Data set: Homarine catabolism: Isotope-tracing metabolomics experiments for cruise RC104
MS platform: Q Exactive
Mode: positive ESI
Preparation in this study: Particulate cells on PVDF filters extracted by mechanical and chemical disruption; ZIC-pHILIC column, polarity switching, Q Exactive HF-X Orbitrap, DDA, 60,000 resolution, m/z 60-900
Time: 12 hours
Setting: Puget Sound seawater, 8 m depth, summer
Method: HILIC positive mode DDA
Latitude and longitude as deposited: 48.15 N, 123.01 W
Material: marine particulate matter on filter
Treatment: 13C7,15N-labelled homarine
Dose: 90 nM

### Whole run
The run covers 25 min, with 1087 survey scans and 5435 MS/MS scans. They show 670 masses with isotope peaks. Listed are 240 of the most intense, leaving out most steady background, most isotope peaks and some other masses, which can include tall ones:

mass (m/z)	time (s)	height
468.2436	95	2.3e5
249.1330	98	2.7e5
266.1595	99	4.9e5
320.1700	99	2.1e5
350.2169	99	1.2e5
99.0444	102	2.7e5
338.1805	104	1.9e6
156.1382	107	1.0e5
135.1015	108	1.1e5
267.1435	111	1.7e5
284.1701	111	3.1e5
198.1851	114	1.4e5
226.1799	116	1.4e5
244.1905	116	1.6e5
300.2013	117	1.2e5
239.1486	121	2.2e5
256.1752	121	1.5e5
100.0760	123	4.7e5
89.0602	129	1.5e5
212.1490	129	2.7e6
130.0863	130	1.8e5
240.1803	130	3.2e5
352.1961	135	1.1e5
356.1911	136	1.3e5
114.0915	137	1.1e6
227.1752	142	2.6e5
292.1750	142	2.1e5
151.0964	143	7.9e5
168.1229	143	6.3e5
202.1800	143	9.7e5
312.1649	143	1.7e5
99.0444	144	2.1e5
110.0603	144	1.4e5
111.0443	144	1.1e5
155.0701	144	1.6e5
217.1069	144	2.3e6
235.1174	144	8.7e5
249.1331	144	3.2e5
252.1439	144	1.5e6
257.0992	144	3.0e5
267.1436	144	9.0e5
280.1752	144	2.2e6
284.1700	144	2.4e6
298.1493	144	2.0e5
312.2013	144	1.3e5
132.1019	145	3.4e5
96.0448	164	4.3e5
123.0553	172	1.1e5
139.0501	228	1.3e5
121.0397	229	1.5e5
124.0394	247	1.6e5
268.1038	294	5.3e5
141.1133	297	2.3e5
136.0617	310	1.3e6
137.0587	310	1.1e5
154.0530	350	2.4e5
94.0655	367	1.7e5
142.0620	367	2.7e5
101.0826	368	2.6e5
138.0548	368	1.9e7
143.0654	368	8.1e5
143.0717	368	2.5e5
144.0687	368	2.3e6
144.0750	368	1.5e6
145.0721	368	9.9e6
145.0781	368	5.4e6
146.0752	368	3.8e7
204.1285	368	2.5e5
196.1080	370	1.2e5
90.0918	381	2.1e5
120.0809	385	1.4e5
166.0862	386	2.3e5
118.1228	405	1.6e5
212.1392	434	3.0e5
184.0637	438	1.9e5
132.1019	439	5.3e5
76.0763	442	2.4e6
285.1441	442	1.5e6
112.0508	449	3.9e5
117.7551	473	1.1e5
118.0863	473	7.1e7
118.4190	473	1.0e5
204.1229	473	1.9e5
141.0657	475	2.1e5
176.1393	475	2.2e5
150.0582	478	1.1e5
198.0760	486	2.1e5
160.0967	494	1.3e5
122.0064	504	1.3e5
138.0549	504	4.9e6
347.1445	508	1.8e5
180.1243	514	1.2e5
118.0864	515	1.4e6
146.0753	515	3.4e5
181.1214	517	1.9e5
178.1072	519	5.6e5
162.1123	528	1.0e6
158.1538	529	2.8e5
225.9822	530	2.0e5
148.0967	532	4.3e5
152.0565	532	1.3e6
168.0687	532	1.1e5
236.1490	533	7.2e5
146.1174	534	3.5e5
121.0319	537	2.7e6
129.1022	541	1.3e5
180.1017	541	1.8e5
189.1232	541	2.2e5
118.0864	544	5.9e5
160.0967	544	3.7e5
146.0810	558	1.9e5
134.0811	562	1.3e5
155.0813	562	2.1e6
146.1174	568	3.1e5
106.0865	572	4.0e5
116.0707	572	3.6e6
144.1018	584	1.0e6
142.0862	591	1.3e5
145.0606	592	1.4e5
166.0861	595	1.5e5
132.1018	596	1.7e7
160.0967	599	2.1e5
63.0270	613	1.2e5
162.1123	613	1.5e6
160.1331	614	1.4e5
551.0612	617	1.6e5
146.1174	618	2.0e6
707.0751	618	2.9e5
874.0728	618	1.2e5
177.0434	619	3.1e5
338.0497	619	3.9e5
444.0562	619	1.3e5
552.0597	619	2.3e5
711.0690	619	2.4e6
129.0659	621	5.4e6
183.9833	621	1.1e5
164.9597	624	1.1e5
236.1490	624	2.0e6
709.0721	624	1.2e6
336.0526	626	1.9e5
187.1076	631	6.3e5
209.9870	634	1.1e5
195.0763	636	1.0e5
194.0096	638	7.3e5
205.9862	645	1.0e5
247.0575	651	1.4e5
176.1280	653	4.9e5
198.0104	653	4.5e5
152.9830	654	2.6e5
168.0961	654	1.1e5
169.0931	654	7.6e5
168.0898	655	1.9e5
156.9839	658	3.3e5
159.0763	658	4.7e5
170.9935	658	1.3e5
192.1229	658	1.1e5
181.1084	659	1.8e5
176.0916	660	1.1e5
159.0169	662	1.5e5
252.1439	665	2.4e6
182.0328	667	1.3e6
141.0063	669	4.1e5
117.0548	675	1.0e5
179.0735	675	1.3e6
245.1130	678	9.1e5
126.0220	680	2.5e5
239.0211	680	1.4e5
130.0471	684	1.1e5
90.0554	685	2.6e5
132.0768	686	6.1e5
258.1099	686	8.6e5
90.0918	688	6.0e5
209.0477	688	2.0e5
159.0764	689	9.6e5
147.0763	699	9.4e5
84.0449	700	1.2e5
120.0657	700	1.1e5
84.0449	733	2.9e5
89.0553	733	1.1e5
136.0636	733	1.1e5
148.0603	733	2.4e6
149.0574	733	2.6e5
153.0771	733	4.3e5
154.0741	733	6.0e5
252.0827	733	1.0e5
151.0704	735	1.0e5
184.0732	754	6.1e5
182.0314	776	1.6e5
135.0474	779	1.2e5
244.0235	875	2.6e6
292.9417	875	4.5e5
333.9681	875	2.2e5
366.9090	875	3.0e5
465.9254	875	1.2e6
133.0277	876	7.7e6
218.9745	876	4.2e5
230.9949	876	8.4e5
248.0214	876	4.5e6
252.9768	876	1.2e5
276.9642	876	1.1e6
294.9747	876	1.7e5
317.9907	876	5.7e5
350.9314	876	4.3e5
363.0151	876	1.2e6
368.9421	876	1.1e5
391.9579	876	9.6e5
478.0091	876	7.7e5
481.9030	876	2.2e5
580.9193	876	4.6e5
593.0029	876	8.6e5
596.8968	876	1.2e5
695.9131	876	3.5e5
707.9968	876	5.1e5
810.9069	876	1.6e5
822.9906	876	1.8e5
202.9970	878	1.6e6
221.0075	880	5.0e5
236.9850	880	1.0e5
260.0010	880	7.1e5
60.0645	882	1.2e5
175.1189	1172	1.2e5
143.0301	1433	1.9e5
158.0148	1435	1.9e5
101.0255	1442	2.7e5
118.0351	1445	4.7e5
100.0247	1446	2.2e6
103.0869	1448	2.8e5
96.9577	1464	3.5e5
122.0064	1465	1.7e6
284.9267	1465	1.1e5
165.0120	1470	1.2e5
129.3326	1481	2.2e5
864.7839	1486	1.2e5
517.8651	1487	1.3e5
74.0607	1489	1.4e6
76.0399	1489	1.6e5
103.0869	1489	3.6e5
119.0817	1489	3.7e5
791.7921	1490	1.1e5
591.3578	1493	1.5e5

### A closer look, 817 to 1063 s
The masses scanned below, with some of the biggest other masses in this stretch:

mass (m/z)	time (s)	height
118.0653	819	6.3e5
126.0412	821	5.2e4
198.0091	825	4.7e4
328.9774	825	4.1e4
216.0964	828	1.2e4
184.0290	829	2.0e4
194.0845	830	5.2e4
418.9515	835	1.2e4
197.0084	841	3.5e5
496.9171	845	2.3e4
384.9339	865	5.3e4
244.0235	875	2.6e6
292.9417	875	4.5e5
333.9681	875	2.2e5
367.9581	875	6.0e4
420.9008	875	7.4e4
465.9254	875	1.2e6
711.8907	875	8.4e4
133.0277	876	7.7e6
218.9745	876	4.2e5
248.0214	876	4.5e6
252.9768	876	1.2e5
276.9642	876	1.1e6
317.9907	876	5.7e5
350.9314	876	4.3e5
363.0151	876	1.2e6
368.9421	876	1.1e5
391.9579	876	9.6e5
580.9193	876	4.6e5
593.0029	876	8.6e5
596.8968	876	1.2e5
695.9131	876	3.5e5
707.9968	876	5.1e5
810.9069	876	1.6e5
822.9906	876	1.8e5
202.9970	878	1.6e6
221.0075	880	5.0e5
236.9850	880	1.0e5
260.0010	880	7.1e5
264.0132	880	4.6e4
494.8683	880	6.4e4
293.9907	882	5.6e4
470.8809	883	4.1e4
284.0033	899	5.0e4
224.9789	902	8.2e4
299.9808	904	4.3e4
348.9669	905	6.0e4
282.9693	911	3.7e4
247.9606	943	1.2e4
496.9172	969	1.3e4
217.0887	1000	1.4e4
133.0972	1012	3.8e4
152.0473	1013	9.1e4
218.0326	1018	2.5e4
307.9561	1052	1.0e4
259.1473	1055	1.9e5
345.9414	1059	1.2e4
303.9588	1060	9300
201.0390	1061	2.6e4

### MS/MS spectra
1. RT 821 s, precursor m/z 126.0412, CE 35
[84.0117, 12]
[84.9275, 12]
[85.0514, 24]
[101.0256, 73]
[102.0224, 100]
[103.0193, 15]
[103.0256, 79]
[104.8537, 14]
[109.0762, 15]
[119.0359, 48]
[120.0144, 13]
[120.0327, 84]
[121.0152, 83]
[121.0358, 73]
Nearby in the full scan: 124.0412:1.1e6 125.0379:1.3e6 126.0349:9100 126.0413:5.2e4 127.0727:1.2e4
No confident formula. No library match.

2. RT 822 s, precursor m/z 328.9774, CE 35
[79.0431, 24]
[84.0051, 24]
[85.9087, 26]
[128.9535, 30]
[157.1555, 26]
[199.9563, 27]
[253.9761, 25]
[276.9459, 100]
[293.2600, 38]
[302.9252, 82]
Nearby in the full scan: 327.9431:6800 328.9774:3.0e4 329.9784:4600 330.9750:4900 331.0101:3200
Likely inorganic or metal-containing ion.

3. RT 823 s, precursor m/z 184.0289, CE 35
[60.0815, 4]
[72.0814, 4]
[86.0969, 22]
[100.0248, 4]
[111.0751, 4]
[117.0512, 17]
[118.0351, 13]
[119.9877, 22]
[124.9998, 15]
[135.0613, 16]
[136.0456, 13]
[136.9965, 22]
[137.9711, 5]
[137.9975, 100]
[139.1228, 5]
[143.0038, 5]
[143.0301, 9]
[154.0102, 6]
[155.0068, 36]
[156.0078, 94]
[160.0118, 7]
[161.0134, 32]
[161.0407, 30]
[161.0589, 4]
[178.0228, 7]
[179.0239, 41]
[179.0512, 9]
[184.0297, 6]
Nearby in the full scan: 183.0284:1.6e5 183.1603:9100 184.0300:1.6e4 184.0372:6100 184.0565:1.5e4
Probably not a sample metabolite as such: iron adduct ion, FeC6H12N2O+. The spectrum may be mixed.

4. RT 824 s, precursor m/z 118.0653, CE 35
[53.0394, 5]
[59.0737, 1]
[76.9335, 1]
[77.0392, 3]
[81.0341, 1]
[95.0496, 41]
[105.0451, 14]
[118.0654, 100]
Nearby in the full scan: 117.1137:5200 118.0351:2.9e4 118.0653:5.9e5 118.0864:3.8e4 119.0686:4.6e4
Best ion formula, uncertain: C8H8N+.

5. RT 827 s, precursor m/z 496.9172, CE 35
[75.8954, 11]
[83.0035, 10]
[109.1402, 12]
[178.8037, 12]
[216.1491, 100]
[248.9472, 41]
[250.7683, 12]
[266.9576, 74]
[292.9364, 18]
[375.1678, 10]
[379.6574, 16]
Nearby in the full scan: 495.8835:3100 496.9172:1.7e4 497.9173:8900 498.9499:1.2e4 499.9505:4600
Likely inorganic or metal-containing ion.

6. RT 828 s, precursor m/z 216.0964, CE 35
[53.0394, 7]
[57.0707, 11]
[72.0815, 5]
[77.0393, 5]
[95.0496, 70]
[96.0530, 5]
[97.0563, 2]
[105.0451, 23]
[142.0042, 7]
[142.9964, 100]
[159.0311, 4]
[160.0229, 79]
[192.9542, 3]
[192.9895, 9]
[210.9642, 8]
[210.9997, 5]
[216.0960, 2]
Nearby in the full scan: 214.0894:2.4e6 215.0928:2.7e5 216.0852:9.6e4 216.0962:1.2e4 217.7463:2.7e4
No confident formula. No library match. The spectrum may be mixed.

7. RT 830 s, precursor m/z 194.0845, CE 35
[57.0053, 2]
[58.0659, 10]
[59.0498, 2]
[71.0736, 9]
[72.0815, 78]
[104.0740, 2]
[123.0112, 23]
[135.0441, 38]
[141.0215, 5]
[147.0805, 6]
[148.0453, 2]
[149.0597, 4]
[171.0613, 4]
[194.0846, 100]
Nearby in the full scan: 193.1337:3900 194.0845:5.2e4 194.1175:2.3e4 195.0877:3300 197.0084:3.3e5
Best ion formula, uncertain: C7H16NO3S+.
Fragment ions:
  m/z 194.0846 C7H16NO3S+ precursor
  m/z 123.0112 C3H7O3S+ (loss of C4H9N)
  m/z 72.0815 C4H10N+ (loss of C3H6O3S)
  m/z 58.0659 C3H8N+ (loss of C4H8O3S)

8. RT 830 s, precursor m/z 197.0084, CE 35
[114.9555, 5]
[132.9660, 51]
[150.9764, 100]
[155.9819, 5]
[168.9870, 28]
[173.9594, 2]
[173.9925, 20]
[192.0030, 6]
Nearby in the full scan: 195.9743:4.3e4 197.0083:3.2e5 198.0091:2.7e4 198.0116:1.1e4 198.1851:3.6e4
Likely inorganic or metal-containing ion.

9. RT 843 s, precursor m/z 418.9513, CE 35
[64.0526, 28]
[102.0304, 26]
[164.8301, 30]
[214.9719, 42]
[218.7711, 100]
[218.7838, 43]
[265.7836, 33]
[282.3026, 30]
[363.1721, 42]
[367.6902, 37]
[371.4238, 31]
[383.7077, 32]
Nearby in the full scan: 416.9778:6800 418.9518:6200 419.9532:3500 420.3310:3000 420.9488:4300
Likely inorganic or metal-containing ion.

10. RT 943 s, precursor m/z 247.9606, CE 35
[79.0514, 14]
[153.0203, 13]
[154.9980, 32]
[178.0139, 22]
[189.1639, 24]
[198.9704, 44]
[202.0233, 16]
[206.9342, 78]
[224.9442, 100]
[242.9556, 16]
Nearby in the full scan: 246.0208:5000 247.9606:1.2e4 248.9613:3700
Likely inorganic or metal-containing ion. A better scan would help confirm this.

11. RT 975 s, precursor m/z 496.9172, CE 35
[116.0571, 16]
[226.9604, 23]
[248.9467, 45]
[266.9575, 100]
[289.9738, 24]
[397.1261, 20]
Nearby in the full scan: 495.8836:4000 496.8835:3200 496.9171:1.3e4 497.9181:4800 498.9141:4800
Likely inorganic or metal-containing ion. A better scan would help confirm this.

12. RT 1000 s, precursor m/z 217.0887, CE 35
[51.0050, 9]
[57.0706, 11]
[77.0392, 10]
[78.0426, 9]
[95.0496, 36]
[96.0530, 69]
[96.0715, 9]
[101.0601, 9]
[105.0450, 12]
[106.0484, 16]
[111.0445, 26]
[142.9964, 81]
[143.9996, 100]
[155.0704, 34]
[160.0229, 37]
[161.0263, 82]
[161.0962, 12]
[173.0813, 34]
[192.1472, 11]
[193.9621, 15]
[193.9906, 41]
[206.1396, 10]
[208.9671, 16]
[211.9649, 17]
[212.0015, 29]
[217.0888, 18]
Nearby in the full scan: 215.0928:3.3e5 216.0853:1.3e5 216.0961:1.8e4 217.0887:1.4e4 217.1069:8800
Mass differences fit C4H8 to 161.0263. Small ions: 155.0704 C8H11O3+, 111.0445 C6H7O2+, 101.0601 C5H9O2+, 95.0496 C6H7O+. No confident formula. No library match.

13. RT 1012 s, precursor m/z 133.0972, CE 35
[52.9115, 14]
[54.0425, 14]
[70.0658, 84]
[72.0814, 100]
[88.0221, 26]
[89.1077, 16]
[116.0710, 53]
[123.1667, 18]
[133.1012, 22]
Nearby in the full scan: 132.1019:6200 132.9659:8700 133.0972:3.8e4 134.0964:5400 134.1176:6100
C5H13N2O2+; most likely C5H12N2O2 as [M+H]+. No structure assigned. Class: Carboxylic acids and derivatives.
Fragment ions:
  m/z 116.0710 C5H10NO2+ (loss of NH3)
  m/z 89.1077 C4H13N2+ (loss of CO2)
  m/z 72.0814 C4H10N+ (loss of CH3NO2)
  m/z 70.0658 C4H8N+ (loss of CH5NO2)

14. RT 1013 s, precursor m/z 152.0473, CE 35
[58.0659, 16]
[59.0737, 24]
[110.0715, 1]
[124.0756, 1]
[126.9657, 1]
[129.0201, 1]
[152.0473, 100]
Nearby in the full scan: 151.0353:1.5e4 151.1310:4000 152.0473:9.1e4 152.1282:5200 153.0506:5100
C6H11KNO+; most likely C6H11NO as [M+K]+. No structure assigned. This ion alone may not settle the call.
Fragment ions:
  m/z 152.0473 C6H11KNO+ precursor
  m/z 58.0659 C3H8N+ (loss of C3H3KO)

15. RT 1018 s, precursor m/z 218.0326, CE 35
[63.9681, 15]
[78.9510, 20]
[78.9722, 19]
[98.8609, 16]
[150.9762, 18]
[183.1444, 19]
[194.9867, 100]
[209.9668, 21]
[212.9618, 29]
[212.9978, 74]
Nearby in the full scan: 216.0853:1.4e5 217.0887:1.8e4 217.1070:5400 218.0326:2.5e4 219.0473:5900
Likely inorganic or metal-containing ion.

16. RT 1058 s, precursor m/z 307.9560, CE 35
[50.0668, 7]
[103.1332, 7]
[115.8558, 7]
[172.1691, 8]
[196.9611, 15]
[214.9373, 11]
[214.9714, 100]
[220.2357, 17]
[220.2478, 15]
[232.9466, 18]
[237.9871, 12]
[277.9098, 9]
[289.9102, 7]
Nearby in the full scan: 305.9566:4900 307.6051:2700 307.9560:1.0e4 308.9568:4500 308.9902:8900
Likely inorganic or metal-containing ion.

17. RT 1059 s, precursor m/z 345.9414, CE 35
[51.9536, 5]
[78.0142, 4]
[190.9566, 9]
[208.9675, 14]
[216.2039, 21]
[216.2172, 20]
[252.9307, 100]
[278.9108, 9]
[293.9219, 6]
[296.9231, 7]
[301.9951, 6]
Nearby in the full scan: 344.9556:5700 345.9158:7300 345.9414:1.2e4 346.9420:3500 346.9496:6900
Likely inorganic or metal-containing ion.

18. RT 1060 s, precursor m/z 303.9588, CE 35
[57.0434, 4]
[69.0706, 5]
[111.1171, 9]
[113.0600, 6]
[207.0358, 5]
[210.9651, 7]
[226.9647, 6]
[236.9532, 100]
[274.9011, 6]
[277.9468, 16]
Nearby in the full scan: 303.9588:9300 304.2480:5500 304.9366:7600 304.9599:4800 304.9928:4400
Likely inorganic or metal-containing ion.

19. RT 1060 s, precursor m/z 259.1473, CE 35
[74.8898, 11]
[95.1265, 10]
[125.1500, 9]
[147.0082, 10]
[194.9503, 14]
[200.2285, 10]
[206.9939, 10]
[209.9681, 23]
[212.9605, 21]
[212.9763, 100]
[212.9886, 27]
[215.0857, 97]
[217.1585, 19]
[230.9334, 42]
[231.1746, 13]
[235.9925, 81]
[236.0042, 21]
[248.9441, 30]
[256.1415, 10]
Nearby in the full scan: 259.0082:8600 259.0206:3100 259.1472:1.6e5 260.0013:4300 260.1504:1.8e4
Likely inorganic or metal-containing ion. A better scan would help confirm this.

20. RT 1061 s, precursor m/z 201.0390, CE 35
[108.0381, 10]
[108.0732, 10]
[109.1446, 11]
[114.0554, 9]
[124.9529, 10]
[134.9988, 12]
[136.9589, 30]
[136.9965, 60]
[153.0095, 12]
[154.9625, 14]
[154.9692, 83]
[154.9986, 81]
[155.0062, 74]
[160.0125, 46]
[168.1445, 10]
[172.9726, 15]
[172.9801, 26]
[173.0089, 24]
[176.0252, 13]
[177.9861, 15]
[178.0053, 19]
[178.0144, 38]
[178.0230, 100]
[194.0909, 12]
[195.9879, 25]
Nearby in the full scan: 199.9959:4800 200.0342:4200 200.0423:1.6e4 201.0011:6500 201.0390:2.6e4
Mass differences fit C2H4 to 173.0089, C2H6O to 154.9986. Small ions: 173.0089 C6H5O6+. No confident formula. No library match.

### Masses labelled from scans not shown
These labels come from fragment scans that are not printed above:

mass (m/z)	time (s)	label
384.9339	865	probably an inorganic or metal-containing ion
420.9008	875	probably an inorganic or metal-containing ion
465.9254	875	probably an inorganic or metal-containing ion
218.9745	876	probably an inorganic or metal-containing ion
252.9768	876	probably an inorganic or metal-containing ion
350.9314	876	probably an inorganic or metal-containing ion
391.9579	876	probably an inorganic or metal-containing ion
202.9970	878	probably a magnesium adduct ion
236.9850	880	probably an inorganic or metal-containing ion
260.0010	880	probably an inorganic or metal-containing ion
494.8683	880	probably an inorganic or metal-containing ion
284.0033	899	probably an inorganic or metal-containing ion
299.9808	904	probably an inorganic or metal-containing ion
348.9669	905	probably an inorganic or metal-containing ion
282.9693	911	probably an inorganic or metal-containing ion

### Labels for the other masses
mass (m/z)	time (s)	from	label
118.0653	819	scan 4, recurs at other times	tentatively C8H8N+ (perhaps background, or a peak's tail)
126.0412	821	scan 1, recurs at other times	unknown (perhaps background, or a peak's tail)
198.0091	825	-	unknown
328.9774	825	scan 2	probably an inorganic or metal-containing ion
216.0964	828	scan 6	unknown
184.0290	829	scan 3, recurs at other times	probably an iron adduct ion (perhaps background, or a peak's tail)
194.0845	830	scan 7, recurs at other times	tentatively C7H16NO3S+ (perhaps background, or a peak's tail)
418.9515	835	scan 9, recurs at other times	probably an inorganic or metal-containing ion (perhaps background, or a peak's tail)
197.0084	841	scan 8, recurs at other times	probably an inorganic or metal-containing ion (perhaps background, or a peak's tail)
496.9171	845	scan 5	probably an inorganic or metal-containing ion
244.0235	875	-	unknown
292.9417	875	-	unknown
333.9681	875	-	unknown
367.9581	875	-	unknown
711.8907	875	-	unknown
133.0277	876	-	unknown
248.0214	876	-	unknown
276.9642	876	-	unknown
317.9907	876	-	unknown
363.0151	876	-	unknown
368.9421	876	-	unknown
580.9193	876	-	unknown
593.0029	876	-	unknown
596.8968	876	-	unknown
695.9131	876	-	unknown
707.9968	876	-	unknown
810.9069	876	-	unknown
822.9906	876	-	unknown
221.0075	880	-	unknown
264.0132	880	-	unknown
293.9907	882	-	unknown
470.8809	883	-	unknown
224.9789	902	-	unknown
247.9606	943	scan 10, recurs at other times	probably an inorganic or metal-containing ion (perhaps background, or a peak's tail)
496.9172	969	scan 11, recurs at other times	probably an inorganic or metal-containing ion (perhaps background, or a peak's tail)
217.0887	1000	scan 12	unknown
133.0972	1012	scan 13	probably C5H12N2O2 [M+H]+
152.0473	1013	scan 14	probably C6H11NO [M+K]+
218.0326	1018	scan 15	probably an inorganic or metal-containing ion
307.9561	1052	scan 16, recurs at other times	probably an inorganic or metal-containing ion (perhaps background, or a peak's tail)
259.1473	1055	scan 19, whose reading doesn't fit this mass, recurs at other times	unknown (perhaps background, or a peak's tail)
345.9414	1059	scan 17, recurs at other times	probably an inorganic or metal-containing ion (perhaps background, or a peak's tail)
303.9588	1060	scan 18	probably an inorganic or metal-containing ion
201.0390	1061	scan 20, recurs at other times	unknown (perhaps background, or a peak's tail)